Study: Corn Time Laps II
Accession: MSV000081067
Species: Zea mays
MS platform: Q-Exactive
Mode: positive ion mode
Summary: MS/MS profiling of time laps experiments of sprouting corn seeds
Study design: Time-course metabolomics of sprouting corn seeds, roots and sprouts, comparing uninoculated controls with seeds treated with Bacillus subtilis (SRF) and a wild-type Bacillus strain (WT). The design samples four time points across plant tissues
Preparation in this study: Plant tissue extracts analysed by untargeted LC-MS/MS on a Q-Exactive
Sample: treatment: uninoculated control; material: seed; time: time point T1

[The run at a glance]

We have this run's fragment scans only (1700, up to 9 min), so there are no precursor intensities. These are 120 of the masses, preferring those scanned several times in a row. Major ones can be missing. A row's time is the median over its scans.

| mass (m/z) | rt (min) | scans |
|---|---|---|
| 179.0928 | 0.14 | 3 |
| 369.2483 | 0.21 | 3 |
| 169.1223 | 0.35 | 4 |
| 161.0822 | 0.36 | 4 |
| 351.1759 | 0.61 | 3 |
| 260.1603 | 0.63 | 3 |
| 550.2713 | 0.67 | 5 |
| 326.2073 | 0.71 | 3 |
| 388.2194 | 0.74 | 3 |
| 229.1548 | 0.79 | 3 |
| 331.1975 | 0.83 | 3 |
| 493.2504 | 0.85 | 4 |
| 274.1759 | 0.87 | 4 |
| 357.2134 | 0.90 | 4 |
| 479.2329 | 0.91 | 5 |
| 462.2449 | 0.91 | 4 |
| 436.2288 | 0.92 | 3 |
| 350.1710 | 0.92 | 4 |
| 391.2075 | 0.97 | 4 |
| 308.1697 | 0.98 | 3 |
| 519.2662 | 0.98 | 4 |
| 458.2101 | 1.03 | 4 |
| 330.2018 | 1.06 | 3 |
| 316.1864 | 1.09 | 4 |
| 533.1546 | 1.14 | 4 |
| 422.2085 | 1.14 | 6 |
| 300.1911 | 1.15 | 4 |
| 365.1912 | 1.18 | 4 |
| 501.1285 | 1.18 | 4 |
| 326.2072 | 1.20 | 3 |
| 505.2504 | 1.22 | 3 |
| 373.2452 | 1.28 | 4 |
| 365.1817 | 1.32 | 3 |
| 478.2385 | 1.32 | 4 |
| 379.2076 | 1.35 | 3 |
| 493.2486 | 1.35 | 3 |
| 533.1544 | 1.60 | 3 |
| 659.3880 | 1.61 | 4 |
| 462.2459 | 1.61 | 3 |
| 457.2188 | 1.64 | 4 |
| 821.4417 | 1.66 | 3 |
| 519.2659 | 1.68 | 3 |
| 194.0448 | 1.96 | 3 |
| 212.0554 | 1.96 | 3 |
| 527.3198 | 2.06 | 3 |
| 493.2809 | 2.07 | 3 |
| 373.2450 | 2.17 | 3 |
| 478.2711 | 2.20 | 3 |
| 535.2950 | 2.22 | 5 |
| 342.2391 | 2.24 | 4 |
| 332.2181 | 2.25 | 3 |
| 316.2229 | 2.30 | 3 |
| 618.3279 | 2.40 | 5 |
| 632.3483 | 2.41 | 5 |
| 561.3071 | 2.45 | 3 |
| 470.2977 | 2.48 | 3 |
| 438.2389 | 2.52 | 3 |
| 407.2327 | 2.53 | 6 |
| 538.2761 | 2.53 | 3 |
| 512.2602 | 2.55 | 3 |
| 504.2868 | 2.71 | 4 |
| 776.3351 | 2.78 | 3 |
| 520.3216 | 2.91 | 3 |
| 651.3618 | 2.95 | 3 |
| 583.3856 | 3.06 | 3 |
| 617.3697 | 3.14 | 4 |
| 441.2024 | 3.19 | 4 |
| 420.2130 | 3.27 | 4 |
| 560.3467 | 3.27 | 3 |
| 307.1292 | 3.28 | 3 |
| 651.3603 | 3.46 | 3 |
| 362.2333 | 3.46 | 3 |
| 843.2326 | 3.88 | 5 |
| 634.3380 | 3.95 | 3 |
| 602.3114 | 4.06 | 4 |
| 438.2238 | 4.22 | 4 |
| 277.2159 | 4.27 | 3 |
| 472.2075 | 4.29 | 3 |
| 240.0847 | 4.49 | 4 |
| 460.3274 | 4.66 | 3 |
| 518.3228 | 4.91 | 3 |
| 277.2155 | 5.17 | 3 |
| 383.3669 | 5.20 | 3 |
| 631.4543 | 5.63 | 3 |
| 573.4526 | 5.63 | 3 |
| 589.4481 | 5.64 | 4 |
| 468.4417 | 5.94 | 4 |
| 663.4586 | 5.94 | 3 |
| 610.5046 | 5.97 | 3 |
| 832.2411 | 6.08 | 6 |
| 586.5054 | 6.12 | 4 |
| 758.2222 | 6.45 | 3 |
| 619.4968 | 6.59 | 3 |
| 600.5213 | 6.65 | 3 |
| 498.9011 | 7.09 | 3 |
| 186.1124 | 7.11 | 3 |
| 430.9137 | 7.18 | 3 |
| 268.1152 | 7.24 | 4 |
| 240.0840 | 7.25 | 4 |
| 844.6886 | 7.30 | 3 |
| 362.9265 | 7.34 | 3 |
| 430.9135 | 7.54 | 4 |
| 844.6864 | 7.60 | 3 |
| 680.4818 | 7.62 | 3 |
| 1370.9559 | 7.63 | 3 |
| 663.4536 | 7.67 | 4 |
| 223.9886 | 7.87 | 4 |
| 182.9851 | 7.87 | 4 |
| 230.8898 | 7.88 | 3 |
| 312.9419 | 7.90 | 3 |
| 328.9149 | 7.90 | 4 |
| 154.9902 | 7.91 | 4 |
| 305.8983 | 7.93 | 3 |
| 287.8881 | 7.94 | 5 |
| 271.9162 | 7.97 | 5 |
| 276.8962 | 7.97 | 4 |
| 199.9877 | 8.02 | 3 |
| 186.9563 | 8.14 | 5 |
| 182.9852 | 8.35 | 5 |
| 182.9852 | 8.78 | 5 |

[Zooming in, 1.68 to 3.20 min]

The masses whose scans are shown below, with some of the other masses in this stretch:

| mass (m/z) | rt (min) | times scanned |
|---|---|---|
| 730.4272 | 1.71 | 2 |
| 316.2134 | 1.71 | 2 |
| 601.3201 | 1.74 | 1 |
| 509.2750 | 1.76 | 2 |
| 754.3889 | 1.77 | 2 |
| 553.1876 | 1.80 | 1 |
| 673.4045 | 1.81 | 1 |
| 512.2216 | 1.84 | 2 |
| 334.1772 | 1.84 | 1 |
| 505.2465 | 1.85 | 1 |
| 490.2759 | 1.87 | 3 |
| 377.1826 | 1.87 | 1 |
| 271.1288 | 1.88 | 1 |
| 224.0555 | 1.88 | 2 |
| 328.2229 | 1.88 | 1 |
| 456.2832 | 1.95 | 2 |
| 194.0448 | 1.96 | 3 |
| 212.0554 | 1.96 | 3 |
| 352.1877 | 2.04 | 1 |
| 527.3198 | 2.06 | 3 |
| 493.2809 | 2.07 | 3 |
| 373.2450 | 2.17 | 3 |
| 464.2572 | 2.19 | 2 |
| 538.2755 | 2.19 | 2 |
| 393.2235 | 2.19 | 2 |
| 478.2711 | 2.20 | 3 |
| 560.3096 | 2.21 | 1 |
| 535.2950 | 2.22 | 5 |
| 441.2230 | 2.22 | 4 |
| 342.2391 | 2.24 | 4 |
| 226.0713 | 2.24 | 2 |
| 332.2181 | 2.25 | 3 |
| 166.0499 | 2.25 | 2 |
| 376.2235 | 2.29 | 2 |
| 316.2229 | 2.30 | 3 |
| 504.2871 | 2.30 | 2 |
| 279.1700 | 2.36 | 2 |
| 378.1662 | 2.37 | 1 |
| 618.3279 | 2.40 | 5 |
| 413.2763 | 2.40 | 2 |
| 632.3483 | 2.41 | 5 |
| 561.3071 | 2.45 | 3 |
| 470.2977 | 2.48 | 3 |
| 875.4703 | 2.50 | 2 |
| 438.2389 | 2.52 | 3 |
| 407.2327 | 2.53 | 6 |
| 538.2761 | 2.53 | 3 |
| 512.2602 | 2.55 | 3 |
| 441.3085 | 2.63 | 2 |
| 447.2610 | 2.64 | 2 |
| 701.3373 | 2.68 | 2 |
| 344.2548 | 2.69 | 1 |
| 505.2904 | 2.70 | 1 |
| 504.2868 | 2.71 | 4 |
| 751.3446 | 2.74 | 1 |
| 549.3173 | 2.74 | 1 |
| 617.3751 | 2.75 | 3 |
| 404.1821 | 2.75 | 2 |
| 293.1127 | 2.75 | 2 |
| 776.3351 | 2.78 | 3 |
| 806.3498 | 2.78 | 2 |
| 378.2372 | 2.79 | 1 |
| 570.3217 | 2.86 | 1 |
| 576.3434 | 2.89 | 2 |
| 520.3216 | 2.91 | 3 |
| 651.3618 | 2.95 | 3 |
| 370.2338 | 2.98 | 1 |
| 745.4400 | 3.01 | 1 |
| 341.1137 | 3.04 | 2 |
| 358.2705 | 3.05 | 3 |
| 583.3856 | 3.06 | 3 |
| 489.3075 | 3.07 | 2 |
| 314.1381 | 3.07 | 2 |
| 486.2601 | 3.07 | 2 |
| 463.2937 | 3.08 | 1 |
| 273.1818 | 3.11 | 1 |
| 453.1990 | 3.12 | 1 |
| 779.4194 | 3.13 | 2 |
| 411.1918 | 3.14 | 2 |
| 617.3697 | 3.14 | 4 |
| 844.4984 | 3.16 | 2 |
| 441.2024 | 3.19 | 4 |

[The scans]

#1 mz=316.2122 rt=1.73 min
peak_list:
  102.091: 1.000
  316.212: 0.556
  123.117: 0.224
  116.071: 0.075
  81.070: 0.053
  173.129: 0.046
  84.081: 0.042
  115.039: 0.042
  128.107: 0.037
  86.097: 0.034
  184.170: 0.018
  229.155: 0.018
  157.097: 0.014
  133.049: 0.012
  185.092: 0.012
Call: Ion C16H30NO5+, likely [M+H]+ of C16H29NO5; structure open.
Chance of each structure for C16H29NO5 [M+H]+: COC(=O)CCC(=O)OCCN1C(C)(C)CC(O)CC1(C)C 0.11; CC1(C)CC(OC(=O)CCCC(=O)O)CC(C)(C)N1CCO (in silico) 0.03; COC(=O)CCC(=O)OC1CC(C)(C)N(CCO)C(C)(C)C1 (in silico) 0.03; none of these 0.83
Fragment ions: 316.212 = C16H30NO5+ (precursor); 123.117 = C9H15+ loss of C7H15NO5; 116.071 = C5H10NO2+; 115.039 = C5H7O3+; 102.091 = C5H12NO+; 84.081 = C5H10N+; 81.070 = C6H9+

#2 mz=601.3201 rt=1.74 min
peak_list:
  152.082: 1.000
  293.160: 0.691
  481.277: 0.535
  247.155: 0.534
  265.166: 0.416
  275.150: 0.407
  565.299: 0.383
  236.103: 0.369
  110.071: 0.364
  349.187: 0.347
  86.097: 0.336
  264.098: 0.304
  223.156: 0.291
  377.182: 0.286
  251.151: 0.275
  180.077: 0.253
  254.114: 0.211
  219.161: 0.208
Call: Ion formula probably C26H45N6O10+.
Fragment ions: 565.299 = C26H41N6O8+ loss of 2 H2O; 264.098 = C12H14N3O4+; 254.114 = C11H16N3O4+; 251.151 = C12H19N4O2+; 236.103 = C11H14N3O3+; 223.156 = C11H19N4O+; 219.161 = C12H19N4+; 180.077 = C8H10N3O2+; 152.082 = C7H10N3O+; 110.071 = C5H8N3+; 86.097 = C5H12N+

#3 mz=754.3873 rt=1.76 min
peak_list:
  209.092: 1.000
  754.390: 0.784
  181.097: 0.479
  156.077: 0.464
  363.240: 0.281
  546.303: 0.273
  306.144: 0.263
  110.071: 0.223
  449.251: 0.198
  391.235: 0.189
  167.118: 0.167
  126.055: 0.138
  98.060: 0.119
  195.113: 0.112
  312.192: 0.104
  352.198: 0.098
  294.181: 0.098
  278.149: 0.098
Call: Ion C36H52N9O9+, likely [M+H]+ of C36H51N9O9; structure open.
Chance of each structure for C36H51N9O9 [M+H]+: CC(C)C(NC(=O)C1CCCN1C(=O)C1CCCN1C(=O)C1CCCN1C(=O)C1CCCN1C(=O)C1CCC(=O)N1)C(=O)NC(Cc1cnc[nH]1)C(=O)O (in silico) 0.22; none of these 0.78
Fragment ions: 754.390 = C36H52N9O9+ (precursor); 546.303 = C26H40N7O6+; 363.240 = C19H31N4O3+; 306.144 = C15H20N3O4+; 294.181 = C15H24N3O3+; 278.149 = C14H20N3O3+; 209.092 = C10H13N2O3+; 195.113 = C10H15N2O2+; 181.097 = C9H13N2O2+; 167.118 = C9H15N2O+; 156.077 = C6H10N3O2+; 126.055 = C6H8NO2+; 110.071 = C5H8N3+; 98.060 = C5H8NO+

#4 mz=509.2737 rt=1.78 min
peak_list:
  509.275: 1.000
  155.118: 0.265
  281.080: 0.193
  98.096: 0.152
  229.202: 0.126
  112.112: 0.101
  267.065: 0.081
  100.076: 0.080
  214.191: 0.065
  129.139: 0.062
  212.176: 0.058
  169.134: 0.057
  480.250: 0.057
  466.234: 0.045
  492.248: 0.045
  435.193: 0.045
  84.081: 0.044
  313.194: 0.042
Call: Ion C28H37N4O5+, likely [M+H]+ of C28H36N4O5; structure open. This scan alone may not settle the call.
Fragment ions: 509.275 = C28H37N4O5+ (precursor); 492.248 = C28H34N3O5+ loss of NH3; 480.250 = C27H34N3O5+ loss of CH3N; 466.234 = C26H32N3O5+ loss of C2H5N; 435.193 = C25H27N2O5+ loss of C3H10N2; 313.194 = C24H25+ loss of C4H12N4O5; 281.080 = C17H13O4+; 267.065 = C16H11O4+; 229.202 = C11H25N4O+; 214.191 = C11H24N3O+; 212.176 = C11H22N3O+; 169.134 = C9H17N2O+; 155.118 = C8H15N2O+; 129.139 = C7H17N2+; 112.112 = C7H14N+; 100.076 = C5H10NO+; 98.096 = C6H12N+; 84.081 = C5H10N+

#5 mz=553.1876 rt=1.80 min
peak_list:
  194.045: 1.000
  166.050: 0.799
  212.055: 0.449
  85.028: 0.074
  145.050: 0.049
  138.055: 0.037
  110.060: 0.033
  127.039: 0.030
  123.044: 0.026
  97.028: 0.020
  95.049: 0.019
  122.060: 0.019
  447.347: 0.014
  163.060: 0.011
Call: [M+NH4]+ of C21H29NO15; a weak lead is DIBOA dihexose, COc1ccc2c(c1)OC(OC1OC(CO)C(O)C(OC3OC(CO)C(O)C(O)C3O)C1O)C(=O)N2O or something close to it. Likely class: Benzoxazines.
Chance of each structure for C21H29NO15 [M+NH4]+: DIBOA dihexose, COc1ccc2c(c1)OC(OC1OC(CO)C(O)C(OC3OC(CO)C(O)C(O)C3O)C1O)C(=O)N2O 0.26; COc1ccc2c(c1)OC(OC1OC(CO)C(O)C(O)C1O)C(=O)N2OC1OC(CO)C(O)C(O)C1O 0.13; COc1ccc2c(c1)OC(OC1OC(COC3OC(CO)C(O)C(O)C3O)C(O)C(O)C1O)C(=O)N2O (in silico) 0.05; COc1ccc2c(c1)OC(OC1OC(CO)C(OC3OC(CO)C(O)C(O)C3O)C(O)C1O)C(=O)N2O (in silico) 0.03; DIMBOA + O-Hex-Hex, COc1ccc2c(c1)OC(OC1OC(CO)C(O)C(O)C1OC1OC(CO)C(O)C(O)C1O)C(=O)N2O (in silico) 0.03; none of these 0.50
Fragment ions: 212.055 = C9H10NO5+; 194.045 = C9H8NO4+; 166.050 = C8H8NO3+; 145.050 = C6H9O4+; 85.028 = C4H5O2+

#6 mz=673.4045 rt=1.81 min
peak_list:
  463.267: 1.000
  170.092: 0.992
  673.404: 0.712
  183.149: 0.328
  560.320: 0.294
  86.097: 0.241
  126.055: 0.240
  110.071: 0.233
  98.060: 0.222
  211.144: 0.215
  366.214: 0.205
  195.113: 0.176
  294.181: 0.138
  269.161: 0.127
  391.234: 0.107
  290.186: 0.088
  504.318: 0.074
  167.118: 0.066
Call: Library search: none. No confident formula. Fragments with one fitting formula: 167.118 C9H15N2O+, 126.055 C6H8NO2+, 110.071 C5H8N3+, 98.060 C5H8NO+, 86.097 C5H12N+. Commonly read as 110.071 (histidine immonium), 86.097 (leucine or isoleucine immonium), though other structures fit.

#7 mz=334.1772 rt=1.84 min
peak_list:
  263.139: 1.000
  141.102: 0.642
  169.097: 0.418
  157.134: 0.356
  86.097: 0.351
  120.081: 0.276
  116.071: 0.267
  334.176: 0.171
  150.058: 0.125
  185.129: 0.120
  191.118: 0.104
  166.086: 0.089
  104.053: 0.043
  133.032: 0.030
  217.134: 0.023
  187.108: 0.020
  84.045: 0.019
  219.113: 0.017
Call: [M+H]+ of C17H23N3O4; a weak lead is Ala-Pro-Phe, CC(N)C(=O)N1CCCC1C(=O)NC(Cc1ccccc1)C(=O)O or something close to it. This scan alone may not settle the call.
Fragment ions: 334.176 = C17H24N3O4+ (precursor); 263.139 = C14H19N2O3+ loss of C3H5NO; 191.118 = C11H15N2O+ loss of C6H9NO3; 185.129 = C9H17N2O2+ loss of C8H7NO2; 169.097 = C8H13N2O2+ loss of C9H11NO2; 166.086 = C9H12NO2+ loss of C8H12N2O2; 157.134 = C8H17N2O+ loss of C9H7NO3; 141.102 = C7H13N2O+ loss of C10H11NO3; 120.081 = C8H10N+; 116.071 = C5H10NO2+; 86.097 = C5H12N+

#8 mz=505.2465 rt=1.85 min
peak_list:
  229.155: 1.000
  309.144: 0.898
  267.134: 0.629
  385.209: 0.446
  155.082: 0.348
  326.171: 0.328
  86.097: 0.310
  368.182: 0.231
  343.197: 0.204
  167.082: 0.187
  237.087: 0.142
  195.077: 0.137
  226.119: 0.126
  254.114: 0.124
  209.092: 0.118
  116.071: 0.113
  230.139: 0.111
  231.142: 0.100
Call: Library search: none. No confident formula. Fragments with one fitting formula: 155.082 C7H11N2O2+, 116.071 C5H10NO2+, 86.097 C5H12N+. Commonly read as 86.097 (leucine or isoleucine immonium), though other structures fit.

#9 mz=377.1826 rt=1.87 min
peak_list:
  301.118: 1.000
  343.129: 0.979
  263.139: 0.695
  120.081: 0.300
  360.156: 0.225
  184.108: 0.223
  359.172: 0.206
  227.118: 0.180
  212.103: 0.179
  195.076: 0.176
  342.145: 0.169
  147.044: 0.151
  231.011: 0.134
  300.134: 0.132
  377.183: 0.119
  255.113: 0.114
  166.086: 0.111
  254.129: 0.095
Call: [M+H]+ of C18H24N4O5; a weak lead is Asn-Pro-Phe, NC(=O)CC(N)C(=O)N1CCCC1C(=O)NC(Cc1ccccc1)C(=O)O or something close to it.
Fragment ions: 377.183 = C18H25N4O5+ (precursor); 360.156 = C18H22N3O5+ loss of NH3; 359.172 = C18H23N4O4+ loss of H2O; 342.145 = C18H20N3O4+ loss of H2O + NH3; 301.118 = C16H17N2O4+ loss of C2H8N2O; 300.134 = C16H18N3O3+ loss of C2H7NO2; 263.139 = C14H19N2O3+ loss of C4H6N2O2; 255.113 = C15H15N2O2+ loss of C3H10N2O3; 254.129 = C15H16N3O+ loss of C3H9NO4; 227.118 = C14H15N2O+ loss of C4H10N2O4; 212.103 = C9H14N3O3+ loss of C9H11NO2; 195.076 = C9H11N2O3+ loss of C9H14N2O2; 184.108 = C8H14N3O2+ loss of C10H11NO3; 166.086 = C9H12NO2+; 147.044 = C9H7O2+; 120.081 = C8H10N+

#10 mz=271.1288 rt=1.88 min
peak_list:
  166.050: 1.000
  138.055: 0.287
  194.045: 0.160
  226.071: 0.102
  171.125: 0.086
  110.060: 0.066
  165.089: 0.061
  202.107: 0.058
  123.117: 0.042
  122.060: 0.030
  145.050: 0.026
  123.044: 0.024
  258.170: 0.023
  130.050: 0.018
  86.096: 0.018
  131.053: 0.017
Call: Ion formula probably C12H19N2O5+.
Chance of each structure for C12H15NO5 [M+NH4]+: CCOC1Oc2cc(OC)ccc2N(OC)C1=O (in silico) 0.11; none of these 0.89
Fragment ions: 226.071 = C10H12NO5+ loss of C2H7N; 202.107 = C9H16NO4+ loss of C3H3NO; 194.045 = C9H8NO4+; 166.050 = C8H8NO3+ loss of C4H11NO2; 138.055 = C7H8NO2+ loss of C5H11NO3; 123.117 = C9H15+ loss of C3H4N2O5; 110.060 = C6H8NO+ loss of C6H11NO4

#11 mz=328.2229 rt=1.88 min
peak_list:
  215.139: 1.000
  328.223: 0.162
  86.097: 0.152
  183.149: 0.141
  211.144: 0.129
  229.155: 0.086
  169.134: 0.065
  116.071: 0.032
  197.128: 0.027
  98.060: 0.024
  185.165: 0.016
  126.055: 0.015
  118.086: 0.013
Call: Ion C16H30N3O4+, likely [M+H]+ of C16H29N3O4; structure open.
Chance of each structure for C16H29N3O4 [M+H]+: Ile-Pro-Val, CCC(C)C(N)C(=O)N1CCCC1C(=O)NC(C(=O)O)C(C)C 0.28; Leu-Pro-Val, CC(C)CC(N)C(=O)N1CCCC1C(=O)NC(C(=O)O)C(C)C 0.14; Diprotin B, CC(C)CC(NC(=O)C1CCCN1C(=O)C(N)C(C)C)C(=O)O 0.08; CCC(C)C(NC(=O)C1CCCN1C(=O)C(N)C(C)C)C(=O)O 0.06; none of these 0.44
Fragment ions: 328.223 = C16H30N3O4+ (precursor); 229.155 = C11H21N2O3+ loss of C5H9NO; 215.139 = C10H19N2O3+ loss of C6H11NO; 211.144 = C11H19N2O2+ loss of C5H11NO2; 183.149 = C10H19N2O+ loss of C6H11NO3; 169.134 = C9H17N2O+ loss of C7H13NO3; 86.097 = C5H12N+

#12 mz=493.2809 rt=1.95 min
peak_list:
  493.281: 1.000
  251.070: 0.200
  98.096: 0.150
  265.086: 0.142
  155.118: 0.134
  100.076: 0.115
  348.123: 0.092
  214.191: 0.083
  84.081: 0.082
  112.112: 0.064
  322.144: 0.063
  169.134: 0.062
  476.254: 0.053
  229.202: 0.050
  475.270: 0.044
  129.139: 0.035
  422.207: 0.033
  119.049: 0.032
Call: [M+H]+ of C28H36N4O4; a weak lead is O=C1C2c3cc(ccc3OC2c2ccc(O)cc2)C2CC(O)=NCCCN1CCCCNCCCN2 or something close to it.
Chance of each structure for C28H36N4O4 [M+H]+: O=C1C2c3cc(ccc3OC2c2ccc(O)cc2)C2CC(O)=NCCCN1CCCCNCCCN2 0.28; O=C1CC2NCCCNCCCCN(CCCN1)C(=O)C=Cc1ccc(O)c(c1)Oc1ccc2cc1 0.17; O=C1CC2NCCCCNCCCN(CCCN1)C(=O)C1c3cc2ccc3OC1c1ccc(O)cc1 0.05; O=C1CC2NCCCNCCCCN(CCCN1)C(=O)C1c3c(cccc32)OC1c1ccc(O)cc1 0.04; none of these 0.46
Fragment ions: 493.281 = C28H37N4O4+ (precursor); 476.254 = C28H34N3O4+ loss of NH3; 475.270 = C28H35N4O3+ loss of H2O; 422.207 = C24H28N3O4+ loss of C4H9N; 348.123 = C21H18NO4+ loss of C7H19N3; 322.144 = C20H20NO3+ loss of C8H17N3O; 265.086 = C17H13O3+; 251.070 = C16H11O3+; 229.202 = C11H25N4O+; 214.191 = C11H24N3O+; 169.134 = C9H17N2O+; 155.118 = C8H15N2O+; 129.139 = C7H17N2+; 119.049 = C8H7O+; 112.112 = C7H14N+; 100.076 = C5H10NO+; 98.096 = C6H12N+; 84.081 = C5H10N+

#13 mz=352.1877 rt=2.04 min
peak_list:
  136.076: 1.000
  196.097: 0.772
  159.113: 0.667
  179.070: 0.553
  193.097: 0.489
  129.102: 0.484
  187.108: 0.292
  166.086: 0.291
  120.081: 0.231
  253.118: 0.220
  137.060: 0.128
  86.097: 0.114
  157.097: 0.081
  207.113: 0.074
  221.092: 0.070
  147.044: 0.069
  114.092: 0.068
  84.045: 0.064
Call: Ion C17H26N3O5+, likely [M+H]+ of C17H25N3O5; structure open.
Fragment ions: 253.118 = C12H17N2O4+ loss of C5H9NO; 221.092 = C11H13N2O3+ loss of C6H13NO2; 207.113 = C11H15N2O2+ loss of C6H11NO3; 196.097 = C10H14NO3+ loss of C7H12N2O2; 193.097 = C10H13N2O2+ loss of C7H13NO3; 187.108 = C8H15N2O3+ loss of C9H11NO2; 179.070 = C10H11O3+ loss of C7H15N3O2; 166.086 = C9H12NO2+ loss of C8H14N2O3; 159.113 = C7H15N2O2+ loss of C10H11NO3; 157.097 = C7H13N2O2+ loss of C10H13NO3; 147.044 = C9H7O2+; 137.060 = C8H9O2+; 136.076 = C8H10NO+; 129.102 = C6H13N2O+; 120.081 = C8H10N+; 114.092 = C6H12NO+; 86.097 = C5H12N+; 84.045 = C4H6NO+

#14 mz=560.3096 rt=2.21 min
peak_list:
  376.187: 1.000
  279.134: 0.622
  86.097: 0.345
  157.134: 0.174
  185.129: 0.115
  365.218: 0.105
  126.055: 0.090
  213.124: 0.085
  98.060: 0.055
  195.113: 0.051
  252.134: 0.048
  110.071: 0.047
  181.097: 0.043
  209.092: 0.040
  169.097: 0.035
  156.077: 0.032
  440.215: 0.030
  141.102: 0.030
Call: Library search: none. No confident formula. Fragments with one fitting formula: 157.134 C8H17N2O+, 86.097 C5H12N+. Commonly read as 86.097 (leucine or isoleucine immonium), though other structures fit.

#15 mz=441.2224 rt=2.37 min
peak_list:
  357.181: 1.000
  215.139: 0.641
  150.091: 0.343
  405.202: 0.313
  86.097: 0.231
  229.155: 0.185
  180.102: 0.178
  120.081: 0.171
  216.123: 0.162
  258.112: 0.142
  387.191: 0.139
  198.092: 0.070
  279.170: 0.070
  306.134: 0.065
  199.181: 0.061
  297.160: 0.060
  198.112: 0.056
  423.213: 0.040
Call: Ion C21H33N2O8+, likely [M+H]+ of C21H32N2O8; structure open.
Chance of each structure for C21H32N2O8 [M+H]+: COC(=O)C(Cc1ccccc1)NC(=O)C(NCC(=O)C(O)C(O)C(O)CO)C(C)C (in silico) 0.12; none of these 0.88
Fragment ions: 405.202 = C21H29N2O6+ loss of 2 H2O; 387.191 = C21H27N2O5+ loss of 3 H2O; 357.181 = C20H25N2O4+; 306.134 = C16H20NO5+ loss of C5H13NO3; 297.160 = C18H21N2O2+; 279.170 = C15H23N2O3+ loss of C6H10O5; 229.155 = C11H21N2O3+; 216.123 = C10H18NO4+; 215.139 = C10H19N2O3+; 199.181 = C11H23N2O+; 198.112 = C10H16NO3+; 198.092 = C13H12NO+; 180.102 = C10H14NO2+; 150.091 = C9H12NO+; 120.081 = C8H10N+; 86.097 = C5H12N+

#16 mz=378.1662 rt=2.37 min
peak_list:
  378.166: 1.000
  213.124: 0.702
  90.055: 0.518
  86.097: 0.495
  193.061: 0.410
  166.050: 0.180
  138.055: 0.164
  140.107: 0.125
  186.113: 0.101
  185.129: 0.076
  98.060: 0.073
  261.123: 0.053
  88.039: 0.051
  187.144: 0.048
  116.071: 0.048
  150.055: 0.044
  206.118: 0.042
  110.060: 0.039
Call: Ion formula probably C18H24N3O6+.
Fragment ions: 378.166 = C18H24N3O6+ (precursor); 261.123 = C14H17N2O3+ loss of C4H7NO3; 213.124 = C10H17N2O3+ loss of C8H7NO3; 206.118 = C12H16NO2+ loss of C6H8N2O4; 193.061 = C9H9N2O3+ loss of C9H15NO3; 187.144 = C9H19N2O2+ loss of C9H5NO4; 186.113 = C9H16NO3+ loss of C9H8N2O3; 185.129 = C9H17N2O2+ loss of C9H7NO4; 166.050 = C8H8NO3+; 150.055 = C8H8NO2+; 140.107 = C8H14NO+; 138.055 = C7H8NO2+; 116.071 = C5H10NO2+; 110.060 = C6H8NO+; 98.060 = C5H8NO+; 90.055 = C3H8NO2+; 88.039 = C3H6NO2+; 86.097 = C5H12N+

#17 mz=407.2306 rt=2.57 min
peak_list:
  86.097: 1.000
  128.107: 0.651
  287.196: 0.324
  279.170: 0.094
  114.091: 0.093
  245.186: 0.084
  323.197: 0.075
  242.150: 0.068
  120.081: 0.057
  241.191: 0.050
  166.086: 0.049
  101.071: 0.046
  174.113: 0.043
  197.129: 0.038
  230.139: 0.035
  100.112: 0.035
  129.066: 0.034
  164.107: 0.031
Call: Ion C20H31N4O5+, likely [M+H]+ of C20H30N4O5; structure open.
Chance of each structure for C20H30N4O5 [M+H]+: CC(C)CC(NC(=O)C(C)NC(=O)CN)C(=O)NC(Cc1ccccc1)C(=O)O (in silico) 0.20; none of these 0.80
Fragment ions: 323.197 = C17H27N2O4+ loss of C3H4N2O; 287.196 = C14H27N2O4+ loss of C6H4N2O; 279.170 = C15H23N2O3+ loss of C5H8N2O2; 245.186 = C12H25N2O3+ loss of C8H6N2O2; 242.150 = C11H20N3O3+ loss of C9H11NO2; 241.191 = C13H25N2O2+ loss of C7H6N2O3; 174.113 = C8H16NO3+; 166.086 = C9H12NO2+; 128.107 = C7H14NO+; 120.081 = C8H10N+; 114.091 = C6H12NO+; 101.071 = C4H9N2O+; 86.097 = C5H12N+

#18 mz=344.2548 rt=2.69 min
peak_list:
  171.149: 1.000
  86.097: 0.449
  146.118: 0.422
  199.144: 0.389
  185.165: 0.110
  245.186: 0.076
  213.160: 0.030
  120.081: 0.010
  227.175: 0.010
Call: Ion C17H34N3O4+, likely [M+H]+ of C17H33N3O4; structure open.
Fragment ions: 245.186 = C12H25N2O3+ loss of C5H9NO; 199.144 = C10H19N2O2+ loss of C7H15NO2; 185.165 = C10H21N2O+ loss of C7H13NO3; 171.149 = C9H19N2O+ loss of C8H15NO3; 146.118 = C7H16NO2+ loss of C10H18N2O2; 86.097 = C5H12N+

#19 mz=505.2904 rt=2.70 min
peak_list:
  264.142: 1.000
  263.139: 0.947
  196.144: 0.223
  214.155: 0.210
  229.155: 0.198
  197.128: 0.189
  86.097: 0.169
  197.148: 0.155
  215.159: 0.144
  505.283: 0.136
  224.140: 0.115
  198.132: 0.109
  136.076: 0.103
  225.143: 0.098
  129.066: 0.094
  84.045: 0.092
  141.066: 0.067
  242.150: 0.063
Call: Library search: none. No confident formula. Fragments with one fitting formula: 141.066 C6H9N2O2+, 136.076 C8H10NO+, 129.066 C5H9N2O2+, 86.097 C5H12N+, 84.045 C4H6NO+. Commonly read as 86.097 (leucine or isoleucine immonium), though other structures fit.

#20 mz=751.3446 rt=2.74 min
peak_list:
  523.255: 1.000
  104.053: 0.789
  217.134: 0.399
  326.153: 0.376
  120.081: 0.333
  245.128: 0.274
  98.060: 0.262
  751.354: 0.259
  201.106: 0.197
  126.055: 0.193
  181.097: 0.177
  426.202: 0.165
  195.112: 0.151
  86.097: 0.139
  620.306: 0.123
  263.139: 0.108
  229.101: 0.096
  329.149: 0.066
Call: Ion C38H51N6O8S+, likely [M+H]+ of C38H50N6O8S; structure open.
Chance of each structure for C38H50N6O8S [M+H]+: CSCCC(N)C(=O)N1CCCC1C(=O)N1CCCC1C(=O)N1CCCC1C(=O)NC(Cc1ccccc1)C(=O)NC(Cc1ccc(O)cc1)C(=O)O (in silico) 0.20; none of these 0.80
Fragment ions: 751.354 = C38H51N6O8S+ (precursor); 263.139 = C14H19N2O3+; 245.128 = C14H17N2O2+; 217.134 = C13H17N2O+; 201.106 = C9H17N2OS+; 195.112 = C10H15N2O2+; 181.097 = C9H13N2O2+; 126.055 = C6H8NO2+; 120.081 = C8H10N+; 104.053 = C4H10NS+; 98.060 = C5H8NO+; 86.097 = C5H12N+

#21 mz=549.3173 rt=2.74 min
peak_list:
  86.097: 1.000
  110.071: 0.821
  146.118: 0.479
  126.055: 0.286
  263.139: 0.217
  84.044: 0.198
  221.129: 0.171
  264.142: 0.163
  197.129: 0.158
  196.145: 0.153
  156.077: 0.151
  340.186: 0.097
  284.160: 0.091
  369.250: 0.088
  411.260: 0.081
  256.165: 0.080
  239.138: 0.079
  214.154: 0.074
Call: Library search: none. No confident formula. Fragments with one fitting formula: 126.055 C6H8NO2+, 110.071 C5H8N3+, 86.097 C5H12N+, 84.044 C4H6NO+. Commonly read as 110.071 (histidine immonium), 86.097 (leucine or isoleucine immonium), 84.044 (glutamate or glutamine fragment), though other structures fit.

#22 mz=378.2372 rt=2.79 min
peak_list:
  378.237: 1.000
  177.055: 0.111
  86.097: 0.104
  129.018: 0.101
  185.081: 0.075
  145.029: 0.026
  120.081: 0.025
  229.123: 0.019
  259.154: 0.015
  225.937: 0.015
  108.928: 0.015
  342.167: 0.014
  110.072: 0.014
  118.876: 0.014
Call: Ion C18H33N3NaO4+, likely [M+Na]+ of C18H33N3O4; structure open. This ion alone may not settle the call.
Fragment ions: 378.237 = C18H33N3NaO4+ (precursor); 229.123 = C15H17O2+; 185.081 = C9H13O4+ loss of C9H20N3Na; 177.055 = C10H9O3+; 145.029 = C9H5O2+; 129.018 = C5H5O4+; 120.081 = C8H10N+; 110.072 = C5H8N3+; 86.097 = C5H12N+

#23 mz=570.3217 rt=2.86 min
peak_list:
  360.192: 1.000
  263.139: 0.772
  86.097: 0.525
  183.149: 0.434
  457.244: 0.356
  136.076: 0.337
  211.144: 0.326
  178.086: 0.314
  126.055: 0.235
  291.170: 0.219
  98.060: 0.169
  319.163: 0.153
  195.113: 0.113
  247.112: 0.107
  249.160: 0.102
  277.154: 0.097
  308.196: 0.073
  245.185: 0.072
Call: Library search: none. No confident formula. Fragments with one fitting formula: 136.076 C8H10NO+, 98.060 C5H8NO+, 86.097 C5H12N+. Commonly read as 136.076 (tyrosine immonium), 86.097 (leucine or isoleucine immonium), though other structures fit.

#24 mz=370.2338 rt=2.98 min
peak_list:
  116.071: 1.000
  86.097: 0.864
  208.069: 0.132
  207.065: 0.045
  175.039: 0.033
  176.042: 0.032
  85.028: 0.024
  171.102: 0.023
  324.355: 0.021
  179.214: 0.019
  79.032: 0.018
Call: Ion C18H32N3O5+, likely [M+H]+ of C18H31N3O5; structure open. Likely class: Carboxylic acids and derivatives.
Fragment ions: 116.071 = C5H10NO2+; 86.097 = C5H12N+

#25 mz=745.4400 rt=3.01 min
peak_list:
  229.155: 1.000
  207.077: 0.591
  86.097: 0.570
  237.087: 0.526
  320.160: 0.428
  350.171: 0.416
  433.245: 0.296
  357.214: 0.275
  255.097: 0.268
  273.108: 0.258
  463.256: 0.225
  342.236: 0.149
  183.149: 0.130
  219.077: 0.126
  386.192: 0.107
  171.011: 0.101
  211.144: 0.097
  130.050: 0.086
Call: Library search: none. No confident formula. Fragments with one fitting formula: 130.050 C5H8NO3+, 86.097 C5H12N+. Commonly read as 86.097 (leucine or isoleucine immonium), though other structures fit.

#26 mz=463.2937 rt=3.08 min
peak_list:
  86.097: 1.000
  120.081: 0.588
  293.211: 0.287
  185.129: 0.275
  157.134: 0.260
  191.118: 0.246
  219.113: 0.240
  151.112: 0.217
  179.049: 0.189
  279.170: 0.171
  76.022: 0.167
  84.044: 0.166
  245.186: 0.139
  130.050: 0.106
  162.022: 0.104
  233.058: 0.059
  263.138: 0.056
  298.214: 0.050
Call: Ion C24H39N4O5+, likely [M+H]+ of C24H38N4O5; structure open.
Fragment ions: 298.214 = C15H28N3O3+ loss of C9H11NO2; 293.211 = C18H29O3+ loss of C6H10N4O2; 279.170 = C15H23N2O3+ loss of C9H16N2O2; 263.138 = C14H19N2O3+; 245.186 = C12H25N2O3+; 219.113 = C12H15N2O2+; 191.118 = C11H15N2O+; 185.129 = C9H17N2O2+; 179.049 = C13H7O+; 157.134 = C8H17N2O+; 151.112 = C10H15O+; 130.050 = C5H8NO3+; 120.081 = C8H10N+; 86.097 = C5H12N+; 84.044 = C4H6NO+

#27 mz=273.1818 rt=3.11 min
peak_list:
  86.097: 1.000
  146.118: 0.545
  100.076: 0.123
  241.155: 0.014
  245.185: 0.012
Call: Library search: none. Ranked ion formulas (unconfirmed): C13H25N2O4+ 0.41. Fragments with one fitting formula: 146.118 C7H16NO2+, 100.076 C5H10NO+, 86.097 C5H12N+. Commonly read as 86.097 (leucine or isoleucine immonium), though other structures fit.

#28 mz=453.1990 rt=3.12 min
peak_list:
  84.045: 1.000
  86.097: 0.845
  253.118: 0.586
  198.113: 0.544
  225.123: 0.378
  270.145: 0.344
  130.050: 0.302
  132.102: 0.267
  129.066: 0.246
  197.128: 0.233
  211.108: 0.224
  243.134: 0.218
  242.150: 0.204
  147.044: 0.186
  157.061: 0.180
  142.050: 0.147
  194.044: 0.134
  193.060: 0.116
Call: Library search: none. No confident formula. Fragments with one fitting formula: 157.061 C6H9N2O3+, 142.050 C6H8NO3+, 132.102 C6H14NO2+, 130.050 C5H8NO3+, 129.066 C5H9N2O2+, 86.097 C5H12N+, 84.045 C4H6NO+. Commonly read as 86.097 (leucine or isoleucine immonium), 84.045 (glutamate or glutamine fragment), though other structures fit.

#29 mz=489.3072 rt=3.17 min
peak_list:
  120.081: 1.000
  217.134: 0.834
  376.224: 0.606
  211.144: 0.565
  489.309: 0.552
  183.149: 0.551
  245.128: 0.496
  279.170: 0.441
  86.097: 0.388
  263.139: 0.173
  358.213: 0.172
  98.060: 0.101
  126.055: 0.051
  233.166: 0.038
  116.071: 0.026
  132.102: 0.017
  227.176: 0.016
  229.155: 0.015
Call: Ion C26H41N4O5+, likely [M+H]+ of C26H40N4O5; structure open.
Fragment ions: 489.309 = C26H41N4O5+ (precursor); 376.224 = C20H30N3O4+ loss of C6H11NO; 358.213 = C20H28N3O3+ loss of C6H13NO2; 279.170 = C15H23N2O3+; 263.139 = C14H19N2O3+; 245.128 = C14H17N2O2+; 217.134 = C13H17N2O+; 211.144 = C11H19N2O2+; 183.149 = C10H19N2O+; 126.055 = C6H8NO2+; 120.081 = C8H10N+; 98.060 = C5H8NO+; 86.097 = C5H12N+

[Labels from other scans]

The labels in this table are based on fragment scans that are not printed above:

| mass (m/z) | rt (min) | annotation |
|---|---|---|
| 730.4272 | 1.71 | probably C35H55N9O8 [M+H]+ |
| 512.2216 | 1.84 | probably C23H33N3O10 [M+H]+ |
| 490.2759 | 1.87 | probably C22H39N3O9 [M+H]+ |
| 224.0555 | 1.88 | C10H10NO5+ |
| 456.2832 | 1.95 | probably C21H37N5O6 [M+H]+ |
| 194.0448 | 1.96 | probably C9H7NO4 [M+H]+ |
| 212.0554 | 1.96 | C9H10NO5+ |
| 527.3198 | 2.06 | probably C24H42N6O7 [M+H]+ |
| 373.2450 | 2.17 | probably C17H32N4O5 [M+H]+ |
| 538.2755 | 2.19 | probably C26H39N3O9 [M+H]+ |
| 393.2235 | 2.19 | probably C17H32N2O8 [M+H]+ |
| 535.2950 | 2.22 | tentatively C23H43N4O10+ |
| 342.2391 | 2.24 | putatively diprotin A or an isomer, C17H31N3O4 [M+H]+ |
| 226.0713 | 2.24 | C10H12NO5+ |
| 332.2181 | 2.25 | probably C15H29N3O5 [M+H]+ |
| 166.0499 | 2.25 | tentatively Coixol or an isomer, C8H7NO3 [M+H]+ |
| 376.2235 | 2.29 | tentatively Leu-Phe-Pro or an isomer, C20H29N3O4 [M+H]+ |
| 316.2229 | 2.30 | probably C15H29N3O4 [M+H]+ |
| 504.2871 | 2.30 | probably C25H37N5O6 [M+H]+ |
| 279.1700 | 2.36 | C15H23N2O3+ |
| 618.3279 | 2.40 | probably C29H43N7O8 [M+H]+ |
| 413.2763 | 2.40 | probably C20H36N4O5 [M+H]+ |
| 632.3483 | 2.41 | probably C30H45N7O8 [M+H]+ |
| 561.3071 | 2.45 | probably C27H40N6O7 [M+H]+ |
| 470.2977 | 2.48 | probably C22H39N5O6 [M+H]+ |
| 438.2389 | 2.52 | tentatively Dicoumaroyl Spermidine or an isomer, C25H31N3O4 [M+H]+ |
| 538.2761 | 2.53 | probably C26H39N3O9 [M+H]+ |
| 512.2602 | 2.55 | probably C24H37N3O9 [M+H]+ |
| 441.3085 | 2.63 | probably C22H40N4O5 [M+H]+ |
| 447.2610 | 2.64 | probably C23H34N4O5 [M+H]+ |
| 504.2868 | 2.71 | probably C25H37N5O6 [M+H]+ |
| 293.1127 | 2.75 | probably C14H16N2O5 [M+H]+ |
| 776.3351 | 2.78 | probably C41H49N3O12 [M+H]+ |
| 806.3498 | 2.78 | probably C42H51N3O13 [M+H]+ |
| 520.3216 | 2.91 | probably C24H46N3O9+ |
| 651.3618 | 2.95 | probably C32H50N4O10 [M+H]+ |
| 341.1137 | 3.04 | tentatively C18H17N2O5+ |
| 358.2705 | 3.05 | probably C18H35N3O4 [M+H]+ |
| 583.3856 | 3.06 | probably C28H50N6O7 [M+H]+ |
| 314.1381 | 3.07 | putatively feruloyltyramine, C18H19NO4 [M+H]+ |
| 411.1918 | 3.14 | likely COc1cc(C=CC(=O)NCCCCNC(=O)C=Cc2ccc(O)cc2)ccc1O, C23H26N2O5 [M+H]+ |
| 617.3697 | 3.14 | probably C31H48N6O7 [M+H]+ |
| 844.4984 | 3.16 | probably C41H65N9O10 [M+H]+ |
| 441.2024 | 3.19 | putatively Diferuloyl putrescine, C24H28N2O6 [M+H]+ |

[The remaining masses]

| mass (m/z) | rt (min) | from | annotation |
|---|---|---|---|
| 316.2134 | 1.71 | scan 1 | probably C16H29NO5 [M+H]+ |
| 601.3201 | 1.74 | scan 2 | tentatively C26H45N6O10+ |
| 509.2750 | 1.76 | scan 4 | probably C28H36N4O5 [M+H]+ |
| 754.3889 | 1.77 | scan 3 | probably C36H51N9O9 [M+H]+ |
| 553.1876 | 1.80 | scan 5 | tentatively DIBOA dihexose or an isomer, C21H29NO15 [M+NH4]+ |
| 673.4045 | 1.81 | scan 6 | unknown |
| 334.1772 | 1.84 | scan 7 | tentatively Ala-Pro-Phe or an isomer, C17H23N3O4 [M+H]+ |
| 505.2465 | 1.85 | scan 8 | unknown |
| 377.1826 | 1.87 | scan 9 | tentatively Asn-Pro-Phe or an isomer, C18H24N4O5 [M+H]+ |
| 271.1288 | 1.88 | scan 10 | tentatively C12H19N2O5+ |
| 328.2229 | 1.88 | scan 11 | probably C16H29N3O4 [M+H]+ |
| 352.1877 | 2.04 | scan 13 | probably C17H25N3O5 [M+H]+ |
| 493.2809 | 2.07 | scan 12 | tentatively O=C1C2c3cc(ccc3OC2c2ccc(O)cc2)C2CC(O)=NCCCN1CCCCNCCCN2 or an isomer, C28H36N4O4 [M+H]+ |
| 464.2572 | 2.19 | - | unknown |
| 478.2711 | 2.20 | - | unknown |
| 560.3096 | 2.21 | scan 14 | unknown |
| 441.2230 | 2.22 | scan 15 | probably C21H32N2O8 [M+H]+ |
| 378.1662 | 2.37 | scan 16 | tentatively C18H24N3O6+ |
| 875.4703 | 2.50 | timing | probably [2M+H]+ of the molecule that gives 438.2389 (tentatively Dicoumaroyl Spermidine or an isomer) |
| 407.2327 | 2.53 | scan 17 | probably C20H30N4O5 [M+H]+ |
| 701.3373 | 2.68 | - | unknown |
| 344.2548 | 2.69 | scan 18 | probably C17H33N3O4 [M+H]+ |
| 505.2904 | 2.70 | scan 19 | unknown |
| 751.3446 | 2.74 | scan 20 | probably C38H50N6O8S [M+H]+ |
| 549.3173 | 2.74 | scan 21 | unknown |
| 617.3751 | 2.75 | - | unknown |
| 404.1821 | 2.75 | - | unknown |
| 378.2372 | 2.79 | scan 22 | probably C18H33N3O4 [M+Na]+ |
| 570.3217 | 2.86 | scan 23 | unknown |
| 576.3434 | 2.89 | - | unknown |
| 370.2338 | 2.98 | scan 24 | probably C18H31N3O5 [M+H]+ |
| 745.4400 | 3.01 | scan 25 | unknown |
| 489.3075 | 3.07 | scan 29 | probably C26H40N4O5 [M+H]+ |
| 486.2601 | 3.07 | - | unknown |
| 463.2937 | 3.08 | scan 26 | probably C24H38N4O5 [M+H]+ |
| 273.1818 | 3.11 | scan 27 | unknown |
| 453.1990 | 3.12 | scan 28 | unknown |
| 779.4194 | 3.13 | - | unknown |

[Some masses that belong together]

- At 2.52 min, 2 masses probably come from one molecule, tentatively Dicoumaroyl Spermidine or an isomer (C25H31N3O4): 438.2389 [M+H]+ and 875.4703 [2M+H]+.